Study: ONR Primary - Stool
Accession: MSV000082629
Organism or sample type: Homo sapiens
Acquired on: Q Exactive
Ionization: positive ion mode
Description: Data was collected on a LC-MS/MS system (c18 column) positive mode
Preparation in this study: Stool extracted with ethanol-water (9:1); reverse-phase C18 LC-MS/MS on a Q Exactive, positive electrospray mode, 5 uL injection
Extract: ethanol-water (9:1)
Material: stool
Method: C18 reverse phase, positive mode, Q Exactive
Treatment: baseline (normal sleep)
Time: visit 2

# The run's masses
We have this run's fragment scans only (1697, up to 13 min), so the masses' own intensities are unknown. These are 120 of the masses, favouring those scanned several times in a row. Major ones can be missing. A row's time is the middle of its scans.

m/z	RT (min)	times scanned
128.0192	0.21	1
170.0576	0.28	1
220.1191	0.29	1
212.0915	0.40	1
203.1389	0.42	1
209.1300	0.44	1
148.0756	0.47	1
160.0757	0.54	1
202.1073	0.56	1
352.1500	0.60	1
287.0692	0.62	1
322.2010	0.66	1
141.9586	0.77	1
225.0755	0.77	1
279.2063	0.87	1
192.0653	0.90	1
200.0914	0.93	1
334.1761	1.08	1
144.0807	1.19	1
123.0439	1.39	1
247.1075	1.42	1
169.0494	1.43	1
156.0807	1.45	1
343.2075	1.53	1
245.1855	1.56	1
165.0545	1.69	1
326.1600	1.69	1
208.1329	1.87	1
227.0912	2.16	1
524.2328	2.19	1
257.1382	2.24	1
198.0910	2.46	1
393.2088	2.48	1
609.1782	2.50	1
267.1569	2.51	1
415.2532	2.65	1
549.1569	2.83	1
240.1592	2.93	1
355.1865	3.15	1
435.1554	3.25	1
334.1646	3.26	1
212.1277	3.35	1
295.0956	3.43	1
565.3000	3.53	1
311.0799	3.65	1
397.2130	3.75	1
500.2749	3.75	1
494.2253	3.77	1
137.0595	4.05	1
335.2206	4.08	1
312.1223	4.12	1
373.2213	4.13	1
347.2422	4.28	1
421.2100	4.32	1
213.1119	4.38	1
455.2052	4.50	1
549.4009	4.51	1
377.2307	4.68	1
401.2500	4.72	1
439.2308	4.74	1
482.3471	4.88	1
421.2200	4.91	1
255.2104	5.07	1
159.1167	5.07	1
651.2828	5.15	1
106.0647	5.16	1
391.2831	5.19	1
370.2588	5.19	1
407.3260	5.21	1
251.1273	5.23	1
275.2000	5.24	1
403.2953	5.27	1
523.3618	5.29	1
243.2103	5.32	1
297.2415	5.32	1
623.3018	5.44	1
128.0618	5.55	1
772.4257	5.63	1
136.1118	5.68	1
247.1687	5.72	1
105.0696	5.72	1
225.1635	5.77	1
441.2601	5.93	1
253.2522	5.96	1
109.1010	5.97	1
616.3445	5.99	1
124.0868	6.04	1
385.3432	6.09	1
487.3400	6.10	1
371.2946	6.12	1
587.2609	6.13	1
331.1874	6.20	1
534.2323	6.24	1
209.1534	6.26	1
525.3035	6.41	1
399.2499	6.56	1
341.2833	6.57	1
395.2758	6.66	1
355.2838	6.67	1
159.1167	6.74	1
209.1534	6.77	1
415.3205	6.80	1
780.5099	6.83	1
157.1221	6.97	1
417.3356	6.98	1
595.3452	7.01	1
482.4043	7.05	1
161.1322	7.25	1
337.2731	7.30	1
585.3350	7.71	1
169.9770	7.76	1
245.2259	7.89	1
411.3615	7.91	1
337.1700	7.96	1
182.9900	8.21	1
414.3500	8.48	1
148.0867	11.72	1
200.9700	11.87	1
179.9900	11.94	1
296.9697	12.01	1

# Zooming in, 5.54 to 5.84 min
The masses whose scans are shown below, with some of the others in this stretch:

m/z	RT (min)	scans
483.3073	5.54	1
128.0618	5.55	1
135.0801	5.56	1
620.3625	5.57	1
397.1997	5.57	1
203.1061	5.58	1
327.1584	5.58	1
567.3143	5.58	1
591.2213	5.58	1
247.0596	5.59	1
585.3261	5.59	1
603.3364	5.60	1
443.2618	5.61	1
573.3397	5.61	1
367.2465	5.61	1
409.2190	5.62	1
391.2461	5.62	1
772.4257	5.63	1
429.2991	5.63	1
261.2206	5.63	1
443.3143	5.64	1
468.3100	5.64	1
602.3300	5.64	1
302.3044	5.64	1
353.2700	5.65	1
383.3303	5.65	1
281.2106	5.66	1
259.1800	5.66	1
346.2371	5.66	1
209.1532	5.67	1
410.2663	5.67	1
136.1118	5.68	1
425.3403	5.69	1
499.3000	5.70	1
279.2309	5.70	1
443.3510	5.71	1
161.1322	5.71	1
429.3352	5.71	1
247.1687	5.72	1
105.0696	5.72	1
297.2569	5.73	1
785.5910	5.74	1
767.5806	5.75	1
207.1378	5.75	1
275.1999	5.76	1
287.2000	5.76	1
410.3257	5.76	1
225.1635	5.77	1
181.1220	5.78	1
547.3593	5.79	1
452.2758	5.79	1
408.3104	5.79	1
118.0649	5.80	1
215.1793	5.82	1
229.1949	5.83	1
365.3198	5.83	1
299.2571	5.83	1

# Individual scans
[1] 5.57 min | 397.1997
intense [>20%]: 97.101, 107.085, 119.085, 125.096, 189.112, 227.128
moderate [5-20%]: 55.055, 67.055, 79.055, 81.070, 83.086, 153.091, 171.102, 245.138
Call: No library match. Candidate ion formulas, none certain: C24H29O5+ 0.79; C16H33N2O7S+ 0.11. Assuming C24H29O5+: assigned ions: 245.138 C12H21O5+, 227.128 C12H19O4+, 189.112 C9H17O4+, 171.102 C9H15O3+, 153.091 C9H13O2+, 125.096 C8H13O+, 119.085 C9H11+, 107.085 C8H11+, 97.101 C7H13+, 83.086 C6H11+, 81.070 C6H9+, 79.055 C6H7+, 67.055 C5H7+, 55.055 C4H7+.

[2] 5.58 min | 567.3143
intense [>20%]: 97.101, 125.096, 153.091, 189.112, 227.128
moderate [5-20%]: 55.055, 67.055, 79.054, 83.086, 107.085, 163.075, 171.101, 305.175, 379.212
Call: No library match. Candidate ion formulas, none certain: C30H47O10+ 0.86. Assuming C30H47O10+: peaks explained: 379.212 C21H31O6+, 305.175 C18H25O4+, 227.128 C12H19O4+, 189.112 C9H17O4+, 171.101 C9H15O3+, 163.075 C10H11O2+, 153.091 C9H13O2+, 125.096 C8H13O+, 107.085 C8H11+, 97.101 C7H13+, 83.086 C6H11+, 79.054 C6H7+, 67.055 C5H7+, 55.055 C4H7+.

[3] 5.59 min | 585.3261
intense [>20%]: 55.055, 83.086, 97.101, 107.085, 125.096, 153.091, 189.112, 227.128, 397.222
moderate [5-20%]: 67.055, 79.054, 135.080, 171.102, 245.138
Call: Tentative composition C30H49O11+.
Peak formulas, by exact mass:
- m/z 55.055 C4H7+
- m/z 67.055 C5H7+
- m/z 79.054 C6H7+
- m/z 83.086 C6H11+
- m/z 97.101 C7H13+
- m/z 107.085 C8H11+
- m/z 125.096 C8H13O+
- m/z 135.080 C9H11O+
- m/z 153.091 C9H13O2+
- m/z 171.102 C9H15O3+
- m/z 189.112 C9H17O4+
- m/z 227.128 C12H19O4+
- m/z 245.138 C12H21O5+
- m/z 397.222 C21H33O7+

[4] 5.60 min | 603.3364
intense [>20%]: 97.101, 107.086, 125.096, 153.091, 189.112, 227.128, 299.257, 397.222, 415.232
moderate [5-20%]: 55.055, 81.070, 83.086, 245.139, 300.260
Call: Tentative composition C30H51O12+.
Peak formulas, by exact mass:
- m/z 55.055 C4H7+
- m/z 81.070 C6H9+
- m/z 83.086 C6H11+
- m/z 97.101 C7H13+
- m/z 107.086 C8H11+
- m/z 125.096 C8H13O+
- m/z 153.091 C9H13O2+
- m/z 189.112 C9H17O4+
- m/z 227.128 C12H19O4+
- m/z 245.139 C12H21O5+
- m/z 299.257 C18H35O3+
- m/z 397.222 C21H33O7+
- m/z 415.232 C21H35O8+

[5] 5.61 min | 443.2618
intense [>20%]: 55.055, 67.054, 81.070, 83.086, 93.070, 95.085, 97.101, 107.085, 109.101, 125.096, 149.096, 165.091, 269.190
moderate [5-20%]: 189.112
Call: Tentative composition C23H39O8+.
Peak formulas, by exact mass:
- m/z 55.055 C4H7+
- m/z 67.054 C5H7+
- m/z 81.070 C6H9+
- m/z 83.086 C6H11+
- m/z 93.070 C7H9+
- m/z 95.085 C7H11+
- m/z 97.101 C7H13+
- m/z 107.085 C8H11+
- m/z 109.101 C8H13+
- m/z 125.096 C8H13O+
- m/z 149.096 C10H13O+
- m/z 165.091 C10H13O2+
- m/z 189.112 C9H17O4+

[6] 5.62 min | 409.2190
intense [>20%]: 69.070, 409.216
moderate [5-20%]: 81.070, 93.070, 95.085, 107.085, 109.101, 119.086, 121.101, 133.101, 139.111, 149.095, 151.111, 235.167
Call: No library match. No confident formula. By mass alone: 133.101 C10H13+, 121.101 C9H13+, 119.086 C9H11+, 109.101 C8H13+, 107.085 C8H11+, 95.085 C7H11+, 93.070 C7H9+, 81.070 C6H9+, 69.070 C5H9+.

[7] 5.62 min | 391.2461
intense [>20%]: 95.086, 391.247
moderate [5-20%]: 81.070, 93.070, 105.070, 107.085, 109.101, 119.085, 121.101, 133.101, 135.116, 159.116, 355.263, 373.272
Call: Tentative composition C23H35O5+. A better scan would help confirm this.
Peak formulas, by exact mass:
- m/z 81.070 C6H9+
- m/z 93.070 C7H9+
- m/z 95.086 C7H11+
- m/z 105.070 C8H9+
- m/z 107.085 C8H11+
- m/z 109.101 C8H13+
- m/z 119.085 C9H11+
- m/z 121.101 C9H13+
- m/z 133.101 C10H13+
- m/z 135.116 C10H15+
- m/z 159.116 C12H15+
- m/z 391.247 C23H35O5+ (precursor)

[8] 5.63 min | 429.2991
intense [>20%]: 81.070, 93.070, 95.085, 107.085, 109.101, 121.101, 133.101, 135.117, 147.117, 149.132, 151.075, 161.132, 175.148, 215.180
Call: Composition C27H41O4+; not identified further. Likely class: Steroids and steroid derivatives.
Peak formulas, by exact mass:
- m/z 81.070 C6H9+
- m/z 93.070 C7H9+
- m/z 95.085 C7H11+
- m/z 107.085 C8H11+
- m/z 109.101 C8H13+
- m/z 121.101 C9H13+
- m/z 133.101 C10H13+
- m/z 135.117 C10H15+
- m/z 147.117 C11H15+
- m/z 149.132 C11H17+
- m/z 151.075 C9H11O2+
- m/z 161.132 C12H17+
- m/z 175.148 C13H19+
- m/z 215.180 C16H23+

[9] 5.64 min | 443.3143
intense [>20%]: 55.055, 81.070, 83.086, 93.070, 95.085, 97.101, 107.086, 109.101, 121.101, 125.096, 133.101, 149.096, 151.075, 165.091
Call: Tentative composition C28H43O4+. This ion alone may not settle the call.
Peak formulas, by exact mass:
- m/z 55.055 C4H7+
- m/z 81.070 C6H9+
- m/z 83.086 C6H11+
- m/z 93.070 C7H9+
- m/z 95.085 C7H11+
- m/z 97.101 C7H13+
- m/z 107.086 C8H11+
- m/z 109.101 C8H13+
- m/z 121.101 C9H13+
- m/z 125.096 C8H13O+
- m/z 133.101 C10H13+
- m/z 149.096 C10H13O+
- m/z 151.075 C9H11O2+
- m/z 165.091 C10H13O2+

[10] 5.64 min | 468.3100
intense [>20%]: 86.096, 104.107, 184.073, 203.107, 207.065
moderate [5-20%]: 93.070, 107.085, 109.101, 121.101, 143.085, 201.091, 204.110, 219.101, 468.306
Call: lysophosphatidylcholine; LPC 14:0; C22H46NO7P; [M+H]+. Branching and the place of the chain on the backbone are not determined.
Peak formulas, by exact mass:
- m/z 86.096 C5H12N+
- m/z 93.070 C7H9+
- m/z 104.107 C5H14NO+
- m/z 107.085 C8H11+
- m/z 109.101 C8H13+
- m/z 121.101 C9H13+
- m/z 143.085 C11H11+
- m/z 184.073 C5H15NO4P+
- m/z 201.091 C13H13O2+
- m/z 203.107 C13H15O2+
- m/z 207.065 C11H11O4+
- m/z 219.101 C13H15O3+
- m/z 468.306 C22H47NO7P+ (precursor)

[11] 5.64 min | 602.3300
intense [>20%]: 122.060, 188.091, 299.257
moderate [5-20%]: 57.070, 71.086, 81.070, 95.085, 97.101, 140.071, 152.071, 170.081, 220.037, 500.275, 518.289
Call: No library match. Candidate ion formulas, none certain: C26H53NO12P+ 0.20; C33H48NO9+ 0.13. By mass alone: 170.081 C8H12NO3+, 152.071 C8H10NO2+, 140.071 C7H10NO2+, 122.060 C7H8NO+, 97.101 C7H13+, 95.085 C7H11+, 81.070 C6H9+, 71.086 C5H11+, 57.070 C4H9+.

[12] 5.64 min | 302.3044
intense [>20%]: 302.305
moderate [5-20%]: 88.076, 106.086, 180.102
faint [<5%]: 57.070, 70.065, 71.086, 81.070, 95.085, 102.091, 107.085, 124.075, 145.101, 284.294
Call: Composition C18H40NO2+; not identified further.

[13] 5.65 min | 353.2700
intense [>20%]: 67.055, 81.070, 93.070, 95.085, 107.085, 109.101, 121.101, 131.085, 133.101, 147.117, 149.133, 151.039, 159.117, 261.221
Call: Tentatively the lipid MG 18:3 (C21H36O4, [M+H]+).
Peak formulas, by exact mass:
- m/z 67.055 C5H7+
- m/z 81.070 C6H9+
- m/z 93.070 C7H9+
- m/z 95.085 C7H11+
- m/z 107.085 C8H11+
- m/z 109.101 C8H13+
- m/z 121.101 C9H13+
- m/z 131.085 C10H11+
- m/z 133.101 C10H13+
- m/z 147.117 C11H15+
- m/z 149.133 C11H17+
- m/z 151.039 C8H7O3+
- m/z 159.117 C12H15+
- m/z 261.221 C18H29O+

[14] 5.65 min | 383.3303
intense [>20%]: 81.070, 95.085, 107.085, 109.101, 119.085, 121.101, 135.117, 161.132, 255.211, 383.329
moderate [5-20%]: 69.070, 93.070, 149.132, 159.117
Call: Precursor ion composition C27H43O+; no structure assigned.
Peak formulas, by exact mass:
- m/z 69.070 C5H9+
- m/z 81.070 C6H9+
- m/z 93.070 C7H9+
- m/z 95.085 C7H11+
- m/z 107.085 C8H11+
- m/z 109.101 C8H13+
- m/z 119.085 C9H11+
- m/z 121.101 C9H13+
- m/z 135.117 C10H15+
- m/z 149.132 C11H17+
- m/z 159.117 C12H15+
- m/z 161.132 C12H17+
- m/z 255.211 C19H27+
- m/z 383.329 C27H43O+ (precursor)

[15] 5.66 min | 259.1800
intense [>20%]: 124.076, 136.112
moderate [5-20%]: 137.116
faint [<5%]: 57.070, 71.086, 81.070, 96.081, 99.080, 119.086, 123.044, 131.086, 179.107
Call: Tentative composition C16H23N2O+.
Peak formulas, by exact mass:
- m/z 124.076 C7H10NO+
- m/z 136.112 C9H14N+

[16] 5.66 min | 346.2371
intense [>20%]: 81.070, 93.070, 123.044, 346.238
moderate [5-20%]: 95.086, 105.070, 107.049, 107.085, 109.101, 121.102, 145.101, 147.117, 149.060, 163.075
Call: Likely formula C21H28O3 ([M+NH4]+, ion C21H32NO3+).
Peak formulas, by exact mass:
- m/z 81.070 C6H9+
- m/z 93.070 C7H9+
- m/z 95.086 C7H11+
- m/z 105.070 C8H9+
- m/z 107.049 C7H7O+
- m/z 107.085 C8H11+
- m/z 109.101 C8H13+
- m/z 121.102 C9H13+
- m/z 123.044 C7H7O2+
- m/z 145.101 C11H13+
- m/z 147.117 C11H15+
- m/z 149.060 C9H9O2+
- m/z 163.075 C10H11O2+
- m/z 346.238 C21H32NO3+ (precursor)

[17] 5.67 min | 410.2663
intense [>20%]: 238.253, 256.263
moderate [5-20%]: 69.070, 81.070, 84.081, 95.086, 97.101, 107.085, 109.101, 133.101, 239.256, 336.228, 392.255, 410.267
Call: [M+H]+ of LPE O-14:1, C19H40NO6P.
Peak formulas, by exact mass:
- m/z 69.070 C5H9+
- m/z 81.070 C6H9+
- m/z 84.081 C5H10N+
- m/z 95.086 C7H11+
- m/z 97.101 C7H13+
- m/z 107.085 C8H11+
- m/z 109.101 C8H13+
- m/z 133.101 C10H13+
- m/z 238.253 C16H32N+
- m/z 256.263 C16H34NO+
- m/z 336.228 C16H35NO4P+
- m/z 392.255 C19H39NO5P+
- m/z 410.267 C19H41NO6P+ (precursor)

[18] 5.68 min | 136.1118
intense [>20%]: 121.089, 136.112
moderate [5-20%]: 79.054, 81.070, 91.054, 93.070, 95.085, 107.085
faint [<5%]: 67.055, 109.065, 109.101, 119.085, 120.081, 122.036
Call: Composition C9H14N+; not identified further.
Peak formulas, by exact mass:
- m/z 67.055 C5H7+
- m/z 79.054 C6H7+
- m/z 81.070 C6H9+
- m/z 91.054 C7H7+
- m/z 93.070 C7H9+
- m/z 95.085 C7H11+
- m/z 107.085 C8H11+
- m/z 109.101 C8H13+
- m/z 119.085 C9H11+
- m/z 120.081 C8H10N+
- m/z 121.089 C8H11N+•
- m/z 136.112 C9H14N+ (precursor)

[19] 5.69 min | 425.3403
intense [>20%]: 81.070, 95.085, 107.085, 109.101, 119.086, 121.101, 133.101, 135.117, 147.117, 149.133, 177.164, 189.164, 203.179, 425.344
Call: Level 3: related to the [M+H]+ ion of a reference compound, CC(=CCCC(C)C1CCC2(C)C3=CCC4C(C)(C)C(=O)CCC4(C)C3CCC12C)C(=O)O, with -CH2O (-30.0106 Da). (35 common, 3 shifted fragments) Likely C29H44O2, observed as [M+H]+. The link is tentative.
Peak formulas, by exact mass:
- m/z 81.070 C6H9+
- m/z 95.085 C7H11+
- m/z 107.085 C8H11+
- m/z 109.101 C8H13+
- m/z 119.086 C9H11+
- m/z 121.101 C9H13+
- m/z 133.101 C10H13+
- m/z 135.117 C10H15+
- m/z 147.117 C11H15+
- m/z 149.133 C11H17+
- m/z 177.164 C13H21+
- m/z 189.164 C14H21+
- m/z 203.179 C15H23+
- m/z 425.344 C29H45O2+ (precursor)

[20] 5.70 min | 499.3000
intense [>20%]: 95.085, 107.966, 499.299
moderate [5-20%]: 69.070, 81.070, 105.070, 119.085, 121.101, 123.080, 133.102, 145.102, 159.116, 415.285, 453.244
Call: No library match. No confident formula. By mass alone: 159.116 C12H15+, 145.102 C11H13+, 133.102 C10H13+, 123.080 C8H11O+, 121.101 C9H13+, 119.085 C9H11+, 105.070 C8H9+, 95.085 C7H11+, 81.070 C6H9+, 69.070 C5H9+.

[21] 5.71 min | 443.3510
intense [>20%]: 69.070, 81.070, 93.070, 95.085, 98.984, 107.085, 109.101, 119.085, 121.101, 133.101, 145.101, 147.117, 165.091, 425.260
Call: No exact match. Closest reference: 11-oxo-alpha-amyrin, CC1CCC2(C)CCC3(C)C(=CC(=O)C4C5(C)CCC(O)C(C)(C)C5CCC43C)C2C1C ([M+H]+ 441.3727), shifted by +1.9793 (+O -CH2). (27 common, 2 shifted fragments) So [M+H]+ of C29H46O3. Treat the relationship as a lead only.
Peak formulas, by exact mass:
- m/z 69.070 C5H9+
- m/z 81.070 C6H9+
- m/z 93.070 C7H9+
- m/z 95.085 C7H11+
- m/z 107.085 C8H11+
- m/z 109.101 C8H13+
- m/z 119.085 C9H11+
- m/z 121.101 C9H13+
- m/z 133.101 C10H13+
- m/z 145.101 C11H13+
- m/z 147.117 C11H15+
- m/z 165.091 C10H13O2+

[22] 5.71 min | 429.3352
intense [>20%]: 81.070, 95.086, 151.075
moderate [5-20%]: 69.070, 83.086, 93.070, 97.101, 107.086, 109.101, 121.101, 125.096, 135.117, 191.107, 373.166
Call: Composition C28H45O3+; not identified further. Likely class: Prenol lipids.
Peak formulas, by exact mass:
- m/z 69.070 C5H9+
- m/z 81.070 C6H9+
- m/z 83.086 C6H11+
- m/z 93.070 C7H9+
- m/z 95.086 C7H11+
- m/z 97.101 C7H13+
- m/z 107.086 C8H11+
- m/z 109.101 C8H13+
- m/z 121.101 C9H13+
- m/z 125.096 C8H13O+
- m/z 135.117 C10H15+
- m/z 151.075 C9H11O2+
- m/z 191.107 C12H15O2+
Ranked candidates for C28H44O3 [M+H]+:
- CC(C)=CCCC(C)=CCCC(C)=CCCC(C)(O)CCc1cc(O)c(C)c(C)c1O 6%
- CC(C)=CCCC(C)=CCCC(C)=CCCC(C)(O)CCc1c(C)c(O)cc(C)c1O 4%
- not listed 90%

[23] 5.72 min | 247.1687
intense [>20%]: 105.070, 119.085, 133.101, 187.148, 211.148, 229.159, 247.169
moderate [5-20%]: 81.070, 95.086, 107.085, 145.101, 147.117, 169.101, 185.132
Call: Composition C16H23O2+; not identified further.
Peak formulas, by exact mass:
- m/z 81.070 C6H9+
- m/z 95.086 C7H11+
- m/z 105.070 C8H9+
- m/z 107.085 C8H11+
- m/z 119.085 C9H11+
- m/z 133.101 C10H13+
- m/z 145.101 C11H13+
- m/z 147.117 C11H15+
- m/z 169.101 C13H13+
- m/z 185.132 C14H17+
- m/z 187.148 C14H19+
- m/z 211.148 C16H19+
- m/z 229.159 C16H21O+
- m/z 247.169 C16H23O2+ (precursor)

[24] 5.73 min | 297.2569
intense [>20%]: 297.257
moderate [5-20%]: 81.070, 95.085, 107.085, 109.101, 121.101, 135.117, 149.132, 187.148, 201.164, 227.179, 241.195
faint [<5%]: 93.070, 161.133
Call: Composition C22H33+; not identified further.
Peak formulas, by exact mass:
- m/z 81.070 C6H9+
- m/z 93.070 C7H9+
- m/z 95.085 C7H11+
- m/z 107.085 C8H11+
- m/z 109.101 C8H13+
- m/z 121.101 C9H13+
- m/z 135.117 C10H15+
- m/z 149.132 C11H17+
- m/z 161.133 C12H17+
- m/z 187.148 C14H19+
- m/z 201.164 C15H21+
- m/z 227.179 C17H23+
- m/z 241.195 C18H25+
- m/z 297.257 C22H33+ (precursor)

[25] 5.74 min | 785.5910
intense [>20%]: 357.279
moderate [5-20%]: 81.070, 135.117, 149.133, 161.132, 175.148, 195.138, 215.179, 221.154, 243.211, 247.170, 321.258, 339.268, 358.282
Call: Composition C48H81O8+; not identified further. Likely class: Steroids and steroid derivatives.
Peak formulas, by exact mass:
- m/z 81.070 C6H9+
- m/z 135.117 C10H15+
- m/z 149.133 C11H17+
- m/z 161.132 C12H17+
- m/z 175.148 C13H19+
- m/z 195.138 C12H19O2+
- m/z 215.179 C16H23+
- m/z 221.154 C14H21O2+
- m/z 243.211 C18H27+
- m/z 247.170 C16H23O2+
- m/z 321.258 C24H33+
- m/z 339.268 C24H35O+
- m/z 357.279 C24H37O2+

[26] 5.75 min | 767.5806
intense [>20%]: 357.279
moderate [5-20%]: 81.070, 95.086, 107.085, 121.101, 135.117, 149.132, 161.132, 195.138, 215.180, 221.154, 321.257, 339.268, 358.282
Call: [M+H]+ of C48H78O7; a weak lead is CC(CCC(=O)OC1CCC2(C)C(CCC3C2CC(O)C2(C)C(C(C)CCC(=O)O)CCC32)C1)C1CCC2C3CCC4CC(O)CCC4(C)C3CC(O)C12C or something close to it. Likely class: Steroids and steroid derivatives.
Peak formulas, by exact mass:
- m/z 81.070 C6H9+
- m/z 95.086 C7H11+
- m/z 107.085 C8H11+
- m/z 121.101 C9H13+
- m/z 135.117 C10H15+
- m/z 149.132 C11H17+
- m/z 161.132 C12H17+
- m/z 195.138 C12H19O2+
- m/z 215.180 C16H23+
- m/z 221.154 C14H21O2+
- m/z 321.257 C24H33+
- m/z 339.268 C24H35O+
- m/z 357.279 C24H37O2+

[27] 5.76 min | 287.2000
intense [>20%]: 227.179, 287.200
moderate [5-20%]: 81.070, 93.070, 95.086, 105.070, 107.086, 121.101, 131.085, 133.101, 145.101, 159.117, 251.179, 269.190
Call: Composition C19H27O2+; not identified further.
Peak formulas, by exact mass:
- m/z 81.070 C6H9+
- m/z 93.070 C7H9+
- m/z 95.086 C7H11+
- m/z 105.070 C8H9+
- m/z 107.086 C8H11+
- m/z 121.101 C9H13+
- m/z 131.085 C10H11+
- m/z 133.101 C10H13+
- m/z 145.101 C11H13+
- m/z 159.117 C12H15+
- m/z 227.179 C17H23+
- m/z 251.179 C19H23+
- m/z 269.190 C19H25O+
- m/z 287.200 C19H27O2+ (precursor)

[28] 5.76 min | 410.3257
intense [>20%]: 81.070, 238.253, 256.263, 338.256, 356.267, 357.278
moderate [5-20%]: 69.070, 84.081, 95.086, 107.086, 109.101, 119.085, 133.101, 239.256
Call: Composition C24H44NO4+; not identified further. Likely class: Steroids and steroid derivatives.
Peak formulas, by exact mass:
- m/z 69.070 C5H9+
- m/z 81.070 C6H9+
- m/z 95.086 C7H11+
- m/z 107.086 C8H11+
- m/z 109.101 C8H13+
- m/z 119.085 C9H11+
- m/z 133.101 C10H13+
- m/z 238.253 C16H32N+
- m/z 256.263 C16H34NO+
- m/z 357.278 C24H37O2+

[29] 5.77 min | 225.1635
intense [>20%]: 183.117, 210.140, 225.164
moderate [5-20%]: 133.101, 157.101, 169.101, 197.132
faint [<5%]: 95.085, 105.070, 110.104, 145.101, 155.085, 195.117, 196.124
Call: Composition C17H21+; not identified further.
Peak formulas, by exact mass:
- m/z 95.085 C7H11+
- m/z 105.070 C8H9+
- m/z 133.101 C10H13+
- m/z 145.101 C11H13+
- m/z 155.085 C12H11+
- m/z 157.101 C12H13+
- m/z 169.101 C13H13+
- m/z 183.117 C14H15+
- m/z 195.117 C15H15+
- m/z 197.132 C15H17+
- m/z 210.140 C16H18+•
- m/z 225.164 C17H21+ (precursor)

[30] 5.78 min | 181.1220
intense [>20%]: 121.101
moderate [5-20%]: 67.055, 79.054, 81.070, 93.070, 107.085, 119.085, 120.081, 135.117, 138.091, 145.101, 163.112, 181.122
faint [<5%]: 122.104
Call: Likely formula C11H16O2 ([M+H]+, ion C11H17O2+).
Peak formulas, by exact mass:
- m/z 67.055 C5H7+
- m/z 79.054 C6H7+
- m/z 81.070 C6H9+
- m/z 93.070 C7H9+
- m/z 107.085 C8H11+
- m/z 119.085 C9H11+
- m/z 121.101 C9H13+
- m/z 135.117 C10H15+
- m/z 145.101 C11H13+
- m/z 163.112 C11H15O+
- m/z 181.122 C11H17O2+ (precursor)

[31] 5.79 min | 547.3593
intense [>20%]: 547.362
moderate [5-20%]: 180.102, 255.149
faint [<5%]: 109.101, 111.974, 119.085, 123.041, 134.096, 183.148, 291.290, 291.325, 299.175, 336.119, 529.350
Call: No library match. No confident formula. Precursor loses H2O to 529.350. By mass alone: 134.096 C9H12N+, 119.085 C9H11+, 109.101 C8H13+.

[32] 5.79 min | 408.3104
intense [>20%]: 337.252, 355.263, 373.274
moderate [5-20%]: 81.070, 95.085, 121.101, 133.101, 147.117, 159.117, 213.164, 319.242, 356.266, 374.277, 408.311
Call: [M+NH4]+ of C24H38O4; a weak lead is 7alpha-hydroxy-3-oxo-5beta-cholan-24-oate, CC(CCC(=O)O)C1CCC2C3C(O)CC4CC(=O)CCC4(C)C3CCC12C or something close to it. Likely class: Steroids and steroid derivatives.
Peak formulas, by exact mass:
- m/z 81.070 C6H9+
- m/z 95.085 C7H11+
- m/z 121.101 C9H13+
- m/z 133.101 C10H13+
- m/z 147.117 C11H15+
- m/z 159.117 C12H15+
- m/z 213.164 C16H21+
- m/z 319.242 C24H31+
- m/z 337.252 C24H33O+
- m/z 355.263 C24H35O2+
- m/z 373.274 C24H37O3+
- m/z 408.311 C24H42NO4+ (precursor)

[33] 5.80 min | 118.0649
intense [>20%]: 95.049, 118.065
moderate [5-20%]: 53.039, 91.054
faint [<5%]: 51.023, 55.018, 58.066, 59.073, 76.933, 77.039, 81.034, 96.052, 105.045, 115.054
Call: Tentative composition C8H8N+.

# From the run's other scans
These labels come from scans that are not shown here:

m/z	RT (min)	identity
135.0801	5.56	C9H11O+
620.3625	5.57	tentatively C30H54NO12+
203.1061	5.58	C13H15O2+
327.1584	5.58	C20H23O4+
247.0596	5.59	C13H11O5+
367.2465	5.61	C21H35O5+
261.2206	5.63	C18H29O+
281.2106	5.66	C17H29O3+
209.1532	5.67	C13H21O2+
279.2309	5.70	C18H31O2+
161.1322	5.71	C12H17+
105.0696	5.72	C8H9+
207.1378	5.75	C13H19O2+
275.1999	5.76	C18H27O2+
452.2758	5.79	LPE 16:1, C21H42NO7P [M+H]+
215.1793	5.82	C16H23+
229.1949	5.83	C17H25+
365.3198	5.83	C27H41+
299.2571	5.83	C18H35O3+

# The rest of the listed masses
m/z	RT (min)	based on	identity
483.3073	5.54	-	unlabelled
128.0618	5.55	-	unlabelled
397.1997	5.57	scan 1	unlabelled
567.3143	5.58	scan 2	unlabelled
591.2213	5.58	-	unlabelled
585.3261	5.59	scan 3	tentatively C30H49O11+
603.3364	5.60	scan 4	tentatively C30H51O12+
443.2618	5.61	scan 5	tentatively C23H39O8+
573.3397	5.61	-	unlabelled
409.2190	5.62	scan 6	unlabelled
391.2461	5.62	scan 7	tentatively C23H35O5+
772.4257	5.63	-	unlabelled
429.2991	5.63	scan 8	C27H41O4+
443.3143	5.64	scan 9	tentatively C28H43O4+
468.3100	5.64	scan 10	LPC 14:0, C22H46NO7P [M+H]+
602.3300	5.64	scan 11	unlabelled
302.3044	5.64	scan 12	probably C18H40NO2+
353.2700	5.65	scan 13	tentatively MG 18:3, C21H36O4 [M+H]+
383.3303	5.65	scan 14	C27H43O+
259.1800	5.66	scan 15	tentatively C16H23N2O+
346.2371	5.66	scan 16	probably C21H28O3 [M+NH4]+
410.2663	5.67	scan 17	LPE O-14:1, C19H40NO6P [M+H]+
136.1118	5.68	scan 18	C9H14N+
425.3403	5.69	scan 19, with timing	probably [M+H-H2O]+ of the molecule that gives 443.3510 (C29H46O3)
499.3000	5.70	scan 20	unlabelled
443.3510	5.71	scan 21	probably C29H46O3 [M+H]+
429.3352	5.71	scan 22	C28H45O3+
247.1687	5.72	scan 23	C16H23O2+
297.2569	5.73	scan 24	C22H33+
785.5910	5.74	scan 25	C48H81O8+
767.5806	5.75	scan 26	tentatively CC(CCC(=O)OC1CCC2(C)C(CCC3C2CC(O)C2(C)C(C(C)CCC(=O)O)CCC32)C1)C1CCC2C3CCC4CC(O)CCC4(C)C3CC(O)C12C or an isomer, C48H78O7 [M+H]+
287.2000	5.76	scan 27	C19H27O2+
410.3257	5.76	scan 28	C24H44NO4+
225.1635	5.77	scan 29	C17H21+
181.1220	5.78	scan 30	probably C11H16O2 [M+H]+
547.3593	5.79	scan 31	unlabelled
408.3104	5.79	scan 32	tentatively 7alpha-hydroxy-3-oxo-5beta-cholan-24-oate or an isomer, C24H38O4 [M+NH4]+
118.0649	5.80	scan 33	tentatively C8H8N+

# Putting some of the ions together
- At 5.71 min, 2 masses probably come from one molecule, C29H46O3: 443.3510 [M+H]+ and 425.3403 [M+H-H2O]+.